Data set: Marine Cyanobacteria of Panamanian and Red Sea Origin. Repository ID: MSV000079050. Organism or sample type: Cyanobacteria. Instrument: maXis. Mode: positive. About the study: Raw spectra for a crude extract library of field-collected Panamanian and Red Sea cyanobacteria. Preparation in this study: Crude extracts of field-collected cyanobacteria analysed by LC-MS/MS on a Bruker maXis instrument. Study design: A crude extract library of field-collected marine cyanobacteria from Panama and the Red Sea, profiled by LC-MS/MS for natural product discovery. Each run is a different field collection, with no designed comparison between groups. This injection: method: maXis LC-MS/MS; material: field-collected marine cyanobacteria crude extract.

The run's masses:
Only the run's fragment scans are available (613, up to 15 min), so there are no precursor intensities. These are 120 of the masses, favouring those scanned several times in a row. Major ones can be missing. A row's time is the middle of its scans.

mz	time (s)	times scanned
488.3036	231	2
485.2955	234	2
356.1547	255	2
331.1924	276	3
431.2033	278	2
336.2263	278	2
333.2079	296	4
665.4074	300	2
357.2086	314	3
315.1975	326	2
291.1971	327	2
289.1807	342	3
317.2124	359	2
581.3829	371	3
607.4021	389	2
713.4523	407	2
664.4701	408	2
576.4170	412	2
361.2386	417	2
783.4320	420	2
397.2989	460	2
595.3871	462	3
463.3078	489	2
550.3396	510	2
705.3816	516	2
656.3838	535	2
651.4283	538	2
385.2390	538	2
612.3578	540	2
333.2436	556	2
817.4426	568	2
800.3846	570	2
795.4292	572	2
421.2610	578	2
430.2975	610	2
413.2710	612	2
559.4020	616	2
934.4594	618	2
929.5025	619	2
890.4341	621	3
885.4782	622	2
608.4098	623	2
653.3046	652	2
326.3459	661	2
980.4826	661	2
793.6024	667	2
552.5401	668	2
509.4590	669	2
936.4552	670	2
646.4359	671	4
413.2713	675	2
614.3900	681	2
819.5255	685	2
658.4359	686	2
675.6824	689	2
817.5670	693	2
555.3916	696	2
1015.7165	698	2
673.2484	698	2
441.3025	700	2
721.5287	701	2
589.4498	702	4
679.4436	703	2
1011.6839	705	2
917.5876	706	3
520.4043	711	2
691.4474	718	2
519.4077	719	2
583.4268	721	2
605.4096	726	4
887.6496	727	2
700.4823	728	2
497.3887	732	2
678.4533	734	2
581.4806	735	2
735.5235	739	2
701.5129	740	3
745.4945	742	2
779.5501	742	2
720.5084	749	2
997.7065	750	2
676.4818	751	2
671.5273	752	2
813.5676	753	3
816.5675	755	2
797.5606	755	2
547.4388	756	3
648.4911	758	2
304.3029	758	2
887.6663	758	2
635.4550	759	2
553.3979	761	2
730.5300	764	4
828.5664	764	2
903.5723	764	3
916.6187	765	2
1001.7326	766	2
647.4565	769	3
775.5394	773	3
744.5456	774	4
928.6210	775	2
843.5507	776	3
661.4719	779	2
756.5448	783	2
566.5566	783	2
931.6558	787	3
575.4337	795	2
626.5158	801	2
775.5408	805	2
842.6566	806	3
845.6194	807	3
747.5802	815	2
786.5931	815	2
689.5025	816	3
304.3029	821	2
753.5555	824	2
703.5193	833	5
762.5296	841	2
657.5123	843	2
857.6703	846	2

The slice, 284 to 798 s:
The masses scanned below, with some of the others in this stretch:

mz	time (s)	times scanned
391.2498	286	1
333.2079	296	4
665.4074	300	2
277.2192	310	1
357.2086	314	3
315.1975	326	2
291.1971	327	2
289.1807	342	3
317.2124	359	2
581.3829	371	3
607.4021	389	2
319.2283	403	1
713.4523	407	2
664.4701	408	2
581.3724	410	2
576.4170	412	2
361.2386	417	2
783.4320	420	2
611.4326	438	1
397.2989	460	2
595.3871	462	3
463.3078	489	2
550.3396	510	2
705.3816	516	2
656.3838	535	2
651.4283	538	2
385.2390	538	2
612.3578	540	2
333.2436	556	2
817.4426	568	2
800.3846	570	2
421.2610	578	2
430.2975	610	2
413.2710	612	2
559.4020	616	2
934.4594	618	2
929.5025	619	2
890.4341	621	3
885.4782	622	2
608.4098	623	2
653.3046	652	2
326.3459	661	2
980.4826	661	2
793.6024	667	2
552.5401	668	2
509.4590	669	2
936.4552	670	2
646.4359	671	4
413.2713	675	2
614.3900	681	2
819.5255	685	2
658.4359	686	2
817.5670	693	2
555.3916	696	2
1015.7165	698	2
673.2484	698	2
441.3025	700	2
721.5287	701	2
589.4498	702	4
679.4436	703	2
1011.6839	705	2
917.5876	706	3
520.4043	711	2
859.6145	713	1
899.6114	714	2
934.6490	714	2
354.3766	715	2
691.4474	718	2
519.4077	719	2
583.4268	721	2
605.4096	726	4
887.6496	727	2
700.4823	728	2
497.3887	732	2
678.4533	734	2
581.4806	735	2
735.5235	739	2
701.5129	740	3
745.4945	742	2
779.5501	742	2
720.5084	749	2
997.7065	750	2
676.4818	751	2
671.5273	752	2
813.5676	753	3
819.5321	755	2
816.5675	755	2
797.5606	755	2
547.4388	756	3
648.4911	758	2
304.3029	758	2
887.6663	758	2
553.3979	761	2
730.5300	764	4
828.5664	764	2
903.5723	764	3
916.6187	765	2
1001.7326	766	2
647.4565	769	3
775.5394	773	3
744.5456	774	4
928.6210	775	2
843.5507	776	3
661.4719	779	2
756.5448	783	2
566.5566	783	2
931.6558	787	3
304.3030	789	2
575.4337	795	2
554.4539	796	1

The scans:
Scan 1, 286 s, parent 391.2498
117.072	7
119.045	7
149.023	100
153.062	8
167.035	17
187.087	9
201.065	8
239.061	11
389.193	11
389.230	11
Peaks explained: 167.035 C8H7O4+, 149.023 C8H5O3+. Ion formula probably C23H35O5+.

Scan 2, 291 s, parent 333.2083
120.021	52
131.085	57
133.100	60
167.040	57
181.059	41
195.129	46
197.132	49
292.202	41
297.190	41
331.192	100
Mass differences fit 2 H2O to 297.190. Ion formula probably C20H29O4+. This scan alone may not settle the call.

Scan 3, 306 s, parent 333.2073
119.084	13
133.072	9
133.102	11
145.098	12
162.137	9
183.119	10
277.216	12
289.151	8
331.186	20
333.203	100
Assigned product ions: 277.216 C18H29O2+, 133.102 C10H13+, 119.084 C9H11+. Ion formula probably C20H29O4+.

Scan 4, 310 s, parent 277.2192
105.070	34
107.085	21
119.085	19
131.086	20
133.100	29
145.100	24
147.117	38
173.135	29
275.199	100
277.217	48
Fragments: 173.135 C13H17+, 147.117 C11H15+, 145.100 C11H13+, 133.100 C10H13+, 107.085 C8H11+, 105.070 C8H9+. Ion formula probably C18H29O2+.
Chance of each structure for C18H28O2 [M+H]+:
8% CC(=O)OCC1=C2C(C)(C)C3CCC2(C3)C(C)(C)CC1
4% 19-Nor-5-androstenediol, CC12CCC3C4CCC(O)CC4=CCC3C1CCC2O
88% not listed

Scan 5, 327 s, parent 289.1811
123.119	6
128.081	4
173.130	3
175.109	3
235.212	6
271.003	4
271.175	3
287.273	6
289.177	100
Ion formula probably C18H25O3+. This scan alone may not settle the call.

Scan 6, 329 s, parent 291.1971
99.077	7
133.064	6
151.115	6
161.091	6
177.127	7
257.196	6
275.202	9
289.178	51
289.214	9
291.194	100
Ion formula probably C18H27O3+. This scan alone may not settle the call.

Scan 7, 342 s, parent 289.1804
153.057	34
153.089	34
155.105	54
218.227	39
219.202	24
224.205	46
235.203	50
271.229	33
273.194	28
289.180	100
Ion formula probably C16H26NaO3+. Another ion of the same compound would help confirm this. Much of the strong signal is not assigned to this ion.

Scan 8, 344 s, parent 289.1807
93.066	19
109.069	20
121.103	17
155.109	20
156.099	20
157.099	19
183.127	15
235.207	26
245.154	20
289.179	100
Ion formula probably C16H26NaO3+. Another ion of the same compound would help confirm this.

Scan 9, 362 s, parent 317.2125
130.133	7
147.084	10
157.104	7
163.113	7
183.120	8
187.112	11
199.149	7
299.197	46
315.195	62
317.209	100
Fragments: 299.197 C20H27O2+, 187.112 C13H15O+. Likely formula C20H28O3 ([M+H]+, ion C20H29O3+).

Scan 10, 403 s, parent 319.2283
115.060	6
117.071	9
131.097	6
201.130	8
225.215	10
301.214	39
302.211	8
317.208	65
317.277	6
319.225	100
Ion formula probably C20H31O3+. This scan alone may not settle the call.

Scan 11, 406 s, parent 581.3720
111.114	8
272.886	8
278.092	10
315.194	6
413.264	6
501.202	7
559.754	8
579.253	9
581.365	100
Ion formula probably C30H54NaO9+. This scan alone may not settle the call.

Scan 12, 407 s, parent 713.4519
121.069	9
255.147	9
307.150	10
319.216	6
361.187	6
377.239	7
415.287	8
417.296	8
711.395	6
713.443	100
Ion formula probably C36H66NaO12+. Another ion of the same compound would help confirm this.

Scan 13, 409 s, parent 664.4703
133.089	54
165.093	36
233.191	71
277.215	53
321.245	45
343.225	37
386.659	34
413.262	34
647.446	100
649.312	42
Mass differences fit NH3 to 647.446. Ion formula probably C34H66NO11+. This scan alone may not settle the call.

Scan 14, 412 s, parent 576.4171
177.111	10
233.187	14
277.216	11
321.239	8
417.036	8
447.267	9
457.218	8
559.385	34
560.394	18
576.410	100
Ion formula probably C30H58NO9+. This scan alone may not settle the call.

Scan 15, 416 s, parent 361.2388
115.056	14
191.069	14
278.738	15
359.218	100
Ion formula probably C22H34NOS+. What was isolated is the M+1 isotope of that ion.

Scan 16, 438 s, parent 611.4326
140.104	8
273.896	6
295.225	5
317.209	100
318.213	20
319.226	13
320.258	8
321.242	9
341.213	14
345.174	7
Ion formula probably C36H60NaO6+.

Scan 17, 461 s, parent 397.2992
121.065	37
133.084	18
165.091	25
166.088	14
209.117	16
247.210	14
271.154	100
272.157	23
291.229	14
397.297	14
[M+H]+ of C23H40O5; a weak lead is CCCCCCC(C)(C)c1ccc(OCCOCCOCCOCCO)cc1 or something close to it. This scan alone may not settle the call.
Chance of each structure for C23H40O5 [M+H]+:
34% CCCCCCC(C)(C)c1ccc(OCCOCCOCCOCCO)cc1
5% CCCC(C)(CC(C)C)c1ccc(OCCOCCOCCOCCO)cc1
4% CCC(C)CCC(CC)c1ccc(OCCOCCOCCOCCO)cc1
57% not listed

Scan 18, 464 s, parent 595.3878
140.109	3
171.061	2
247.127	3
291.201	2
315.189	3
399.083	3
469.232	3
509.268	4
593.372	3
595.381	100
Ion formula probably C31H56NaO9+. Another ion of the same compound would help confirm this.

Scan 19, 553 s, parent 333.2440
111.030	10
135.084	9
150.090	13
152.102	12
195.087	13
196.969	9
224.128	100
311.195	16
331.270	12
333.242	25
Ion formula probably C21H33O3+. This scan alone may not settle the call. Much of the strong signal is not assigned to this ion.

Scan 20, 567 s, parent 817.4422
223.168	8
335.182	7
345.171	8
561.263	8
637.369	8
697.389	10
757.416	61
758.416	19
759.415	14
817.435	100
Mass differences fit C2H4O2 to 757.416. Ion formula probably C42H66NaO14+.

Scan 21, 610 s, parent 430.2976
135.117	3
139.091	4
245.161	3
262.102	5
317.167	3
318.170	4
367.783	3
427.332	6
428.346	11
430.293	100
Ion formula probably C24H41NNaO4+. Another ion of the same compound would help confirm this.

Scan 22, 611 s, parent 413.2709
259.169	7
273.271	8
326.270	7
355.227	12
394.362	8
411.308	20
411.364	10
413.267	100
Ion formula probably C24H38NaO4+. Another ion of the same compound would help confirm this.

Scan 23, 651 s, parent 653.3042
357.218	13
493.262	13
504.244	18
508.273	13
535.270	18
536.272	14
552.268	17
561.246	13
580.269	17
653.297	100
Ion formula probably C37H41N4O7+. This scan alone may not settle the call.

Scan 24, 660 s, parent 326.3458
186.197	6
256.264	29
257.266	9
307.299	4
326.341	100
[M+H]+ of C21H43NO; a weak lead is amylamine-C16:0, CCCCCCCCCCCCCCCC(=O)NCCCCC or something close to it.

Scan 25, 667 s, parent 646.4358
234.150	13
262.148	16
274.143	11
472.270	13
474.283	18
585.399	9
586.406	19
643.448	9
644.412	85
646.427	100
Ion formula probably C35H61NNaO8+. This scan alone may not settle the call.

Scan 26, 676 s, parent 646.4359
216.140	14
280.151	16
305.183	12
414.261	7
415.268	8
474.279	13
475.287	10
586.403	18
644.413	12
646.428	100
Ion formula probably C35H61NNaO8+. This scan alone may not settle the call.

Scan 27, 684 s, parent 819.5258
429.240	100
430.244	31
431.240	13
Likely formula C44H76O12 ([M+Na]+, ion C44H76NaO12+). This scan alone may not settle the call.

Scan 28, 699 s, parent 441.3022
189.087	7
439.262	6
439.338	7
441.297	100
Ion formula probably C26H42NaO4+. Another ion of the same compound would help confirm this.

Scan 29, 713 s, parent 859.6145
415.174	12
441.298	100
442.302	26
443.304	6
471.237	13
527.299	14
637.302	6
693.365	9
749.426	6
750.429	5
The ion is C52H84NaO8+. This scan alone may not settle the call.

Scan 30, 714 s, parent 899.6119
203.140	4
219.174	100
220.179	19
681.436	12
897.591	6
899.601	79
Fragments: 681.436 C41H61O8+, 219.174 C15H23O+. Ion formula probably C56H83O9+.
Chance of each structure for C56H84O10 [M+H-H2O]+:
32% CC(C)(C)c1cc(CCC(=O)OCC(CO)(COC(=O)CCc2cc(C(C)(C)C)c(O)c(C(C)(C)C)c2)COC(=O)CCc2cc(C(C)(C)C)c(O)c(C(C)(C)C)c2)cc(C(C)(C)C)c1O
68% not listed

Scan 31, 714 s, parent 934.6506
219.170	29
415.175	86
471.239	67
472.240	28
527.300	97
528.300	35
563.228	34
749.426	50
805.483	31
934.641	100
Ion formula probably C56H88NO10+. Another ion of the same compound would help confirm this.

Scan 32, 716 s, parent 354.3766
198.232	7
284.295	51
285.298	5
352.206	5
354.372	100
Likely formula C23H47NO ([M+H]+, ion C23H48NO+).
Chance of each structure for C23H47NO [M+H]+:
28% amylamine-C18:0, CCCCCCCCCCCCCCCCCC(=O)NCCCCC
4% N-pentan-3-yloctadecanamide, CCCCCCCCCCCCCCCCCC(=O)NC(CC)CC
68% not listed

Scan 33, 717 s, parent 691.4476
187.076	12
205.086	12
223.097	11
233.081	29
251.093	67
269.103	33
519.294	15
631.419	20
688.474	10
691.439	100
Fragment formulas: 519.294 C27H44NaO8+, 251.093 C13H15O5+, 223.097 C12H15O4+, 187.076 C12H11O2+. Ion formula probably C37H64NaO10+.

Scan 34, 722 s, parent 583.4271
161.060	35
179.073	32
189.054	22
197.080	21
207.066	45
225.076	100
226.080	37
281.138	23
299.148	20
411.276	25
Ion formula probably C33H59O8+. Another ion of the same compound would help confirm this.

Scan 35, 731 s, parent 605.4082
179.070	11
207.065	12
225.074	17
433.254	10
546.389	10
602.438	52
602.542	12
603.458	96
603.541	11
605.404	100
Ion formula probably C33H58NaO8+. This scan alone may not settle the call.

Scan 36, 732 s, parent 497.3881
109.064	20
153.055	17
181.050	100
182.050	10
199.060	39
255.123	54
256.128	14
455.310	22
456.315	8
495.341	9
Likely formula C29H52O6 ([M+H]+, ion C29H53O6+). This scan alone may not settle the call.

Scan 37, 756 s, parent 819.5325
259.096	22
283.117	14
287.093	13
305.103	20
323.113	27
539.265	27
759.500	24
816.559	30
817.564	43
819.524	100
Ion formula probably C44H76NaO12+. This scan alone may not settle the call.

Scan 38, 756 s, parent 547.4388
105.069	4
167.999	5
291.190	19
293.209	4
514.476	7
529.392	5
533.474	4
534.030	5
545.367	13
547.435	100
Ion formula probably C34H59O5+. This scan alone may not settle the call.

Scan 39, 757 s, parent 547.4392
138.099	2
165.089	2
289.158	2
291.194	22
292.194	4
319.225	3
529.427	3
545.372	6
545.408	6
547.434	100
Mass differences fit H2O to 529.427. Ion formula probably C34H59O5+. This scan alone may not settle the call.
Chance of each structure for C34H58O5 [M+H]+:
20% COc1cc(C=CC(=O)OCCCCCCCCCCCCCCCCCCCCCCCCO)ccc1O
80% not listed

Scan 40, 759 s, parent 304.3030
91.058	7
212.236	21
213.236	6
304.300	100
Ion formula probably C21H38N+. This scan alone may not settle the call.

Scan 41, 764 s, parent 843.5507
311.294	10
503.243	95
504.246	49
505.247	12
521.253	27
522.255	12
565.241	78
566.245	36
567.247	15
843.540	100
Ion formula probably C53H71N4O5+. This scan alone may not settle the call.
Chance of each structure for C53H70N4O5 [M+H]+:
25% Aristophyll-C, C=Cc1c(C)c2cc3nc(c4c5[nH]c(cc6nc(cc1[nH]2)C(C)=C6CC)c(C)c5C(=O)OC4=O)C(CCC(=O)OCC=C(C)CCCC(C)CCCC(C)CCCC(C)C)C3C
3% C=CC1=C(C)c2cc3[nH]c(c4c5[nH]c(cc6nc(cc1n2)C(C)=C6CC)c(C)c5C(=O)OC4=O)C(CCC(=O)OCC(C)=CCCC(C)CCCC(C)CCCC(C)CC)C3C
72% not listed

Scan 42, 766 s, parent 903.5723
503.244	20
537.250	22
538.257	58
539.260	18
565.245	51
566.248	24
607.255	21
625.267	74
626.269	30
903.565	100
[M+H]+ of C55H74N4O7; a weak lead is C=Cc1c(C)c2cc3nc(c4c5nc(cc6[nH]c(cc1[nH]2)c(C)c6CC)C(C)=C5C(=O)OC4(O)C(=O)OC)C(CCC(=O)OCC=C(C)CCCC(C)CCCC(C)CCCC(C)C)C3C or something close to it. This scan alone may not settle the call.

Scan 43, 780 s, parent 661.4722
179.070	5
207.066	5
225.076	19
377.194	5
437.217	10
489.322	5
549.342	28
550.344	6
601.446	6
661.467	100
Mass differences fit C2H4O2 to 601.446. Assigned ions: 549.342 C29H50NaO8+, 489.322 C27H46NaO6+, 437.217 C21H34NaO8+, 377.194 C19H30NaO6+, 225.076 C11H13O5+, 207.066 C11H11O4+. Ion formula probably C37H66NaO8+.

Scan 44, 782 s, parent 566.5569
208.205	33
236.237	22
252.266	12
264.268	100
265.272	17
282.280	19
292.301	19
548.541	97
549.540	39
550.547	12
Mass differences fit H2O to 548.541. Assigned product ions: 548.541 C36H70NO2+, 264.268 C18H34N+, 208.205 C14H26N+. Tentatively the lipid Cer 36:1;O2 (C36H71NO3, [M+H]+).

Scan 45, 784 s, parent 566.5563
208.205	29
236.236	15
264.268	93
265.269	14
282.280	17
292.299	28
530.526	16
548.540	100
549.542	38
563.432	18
Peaks explained: 548.540 C36H70NO2+, 264.268 C18H34N+. Tentatively the lipid Cer 36:1;O2 (C36H71NO3, [M+H]+).

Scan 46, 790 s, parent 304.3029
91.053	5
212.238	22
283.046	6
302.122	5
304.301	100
Fragments: 212.238 C14H30N+, 91.053 C7H7+. Ion formula probably C21H38N+. Class: Benzene and substituted derivatives.

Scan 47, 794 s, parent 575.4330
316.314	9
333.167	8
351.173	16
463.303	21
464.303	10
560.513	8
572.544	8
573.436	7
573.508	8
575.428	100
Ion formula probably C33H60NaO6+. This scan alone may not settle the call.

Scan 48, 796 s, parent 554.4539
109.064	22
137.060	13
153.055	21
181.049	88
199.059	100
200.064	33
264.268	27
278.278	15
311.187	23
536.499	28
Ion formula probably C33H61O6+. What was isolated is the M+1 isotope of that ion.

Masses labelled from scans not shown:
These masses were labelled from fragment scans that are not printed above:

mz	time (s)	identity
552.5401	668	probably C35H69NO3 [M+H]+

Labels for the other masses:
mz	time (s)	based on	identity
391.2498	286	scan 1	tentatively C23H35O5+
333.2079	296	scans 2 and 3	tentatively C20H29O4+
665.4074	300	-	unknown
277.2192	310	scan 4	tentatively C18H29O2+
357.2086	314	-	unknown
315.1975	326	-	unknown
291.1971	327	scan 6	tentatively C18H27O3+
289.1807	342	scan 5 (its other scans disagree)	tentatively C18H25O3+
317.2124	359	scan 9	probably C20H28O3 [M+H]+
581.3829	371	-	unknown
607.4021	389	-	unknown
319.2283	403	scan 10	tentatively C20H31O3+
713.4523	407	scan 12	tentatively C36H66NaO12+
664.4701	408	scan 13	tentatively C34H66NO11+
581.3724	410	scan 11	tentatively C30H54NaO9+
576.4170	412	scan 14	tentatively C30H58NO9+
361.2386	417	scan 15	perhaps an isotope peak of C22H34NOS+
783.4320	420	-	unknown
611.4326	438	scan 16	tentatively C36H60NaO6+
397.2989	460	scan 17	tentatively CCCCCCC(C)(C)c1ccc(OCCOCCOCCOCCO)cc1 or an isomer, C23H40O5 [M+H]+, usually a lab contaminant
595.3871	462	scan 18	tentatively C31H56NaO9+
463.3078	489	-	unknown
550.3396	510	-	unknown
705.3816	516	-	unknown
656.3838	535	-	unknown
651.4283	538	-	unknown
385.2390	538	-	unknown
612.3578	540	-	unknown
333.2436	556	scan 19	tentatively C21H33O3+ (the spectrum may be mixed)
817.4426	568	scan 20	tentatively C42H66NaO14+
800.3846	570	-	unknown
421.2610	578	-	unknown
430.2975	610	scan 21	tentatively C24H41NNaO4+
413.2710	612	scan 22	tentatively C24H38NaO4+
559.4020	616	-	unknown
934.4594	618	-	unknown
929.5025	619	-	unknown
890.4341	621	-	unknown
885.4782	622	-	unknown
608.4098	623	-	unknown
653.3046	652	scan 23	tentatively C37H41N4O7+
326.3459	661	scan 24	tentatively amylamine-C16:0 or an isomer, C21H43NO [M+H]+, usually a lab contaminant
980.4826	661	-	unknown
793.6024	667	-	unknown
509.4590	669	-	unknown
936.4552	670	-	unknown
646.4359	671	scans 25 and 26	tentatively C35H61NNaO8+
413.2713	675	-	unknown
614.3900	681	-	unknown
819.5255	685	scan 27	probably C44H76O12 [M+Na]+
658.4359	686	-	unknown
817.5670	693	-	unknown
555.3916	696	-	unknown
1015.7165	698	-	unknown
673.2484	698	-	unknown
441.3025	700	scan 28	tentatively C26H42NaO4+
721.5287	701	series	probably a PEG-type polymer or detergent, in a series with steps of C2H4O
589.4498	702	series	probably a PEG-type polymer or detergent, in a series with steps of C2H4O
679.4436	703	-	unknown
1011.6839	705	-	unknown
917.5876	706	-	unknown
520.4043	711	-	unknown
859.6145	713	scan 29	probably C52H84NaO8+
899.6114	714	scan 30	tentatively C56H83O9+
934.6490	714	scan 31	tentatively C56H88NO10+
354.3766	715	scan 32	probably C23H47NO [M+H]+
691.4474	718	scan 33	tentatively C37H64NaO10+
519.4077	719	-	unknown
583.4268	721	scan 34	tentatively C33H59O8+
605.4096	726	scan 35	tentatively C33H58NaO8+
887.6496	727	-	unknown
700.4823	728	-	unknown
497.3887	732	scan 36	probably C29H52O6 [M+H]+
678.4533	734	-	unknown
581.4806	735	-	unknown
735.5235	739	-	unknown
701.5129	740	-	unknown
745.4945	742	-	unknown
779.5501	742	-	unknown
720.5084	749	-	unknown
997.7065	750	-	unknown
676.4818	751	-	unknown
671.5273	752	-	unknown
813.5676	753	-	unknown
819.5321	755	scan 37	tentatively C44H76NaO12+
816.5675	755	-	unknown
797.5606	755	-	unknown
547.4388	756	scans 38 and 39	tentatively C34H59O5+
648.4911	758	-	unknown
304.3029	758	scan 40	tentatively C21H38N+
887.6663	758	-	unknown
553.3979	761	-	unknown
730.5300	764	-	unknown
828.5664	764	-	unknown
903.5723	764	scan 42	tentatively C=Cc1c(C)c2cc3nc(c4c5nc(cc6[nH]c(cc1[nH]2)c(C)c6CC)C(C)=C5C(=O)OC4(O)C(=O)OC)C(CCC(=O)OCC=C(C)CCCC(C)CCCC(C)CCCC(C)C)C3C or an isomer, C55H74N4O7 [M+H]+
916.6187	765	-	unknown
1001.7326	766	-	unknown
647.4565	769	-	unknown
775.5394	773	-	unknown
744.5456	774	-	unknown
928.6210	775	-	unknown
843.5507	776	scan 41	tentatively C53H71N4O5+
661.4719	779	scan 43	tentatively C37H66NaO8+
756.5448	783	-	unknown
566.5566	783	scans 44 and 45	tentatively Cer 36:1;O2, C36H71NO3 [M+H]+
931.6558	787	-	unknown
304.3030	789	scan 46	tentatively C21H38N+
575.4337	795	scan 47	tentatively C33H60NaO6+
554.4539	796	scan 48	perhaps an isotope peak of C33H61O6+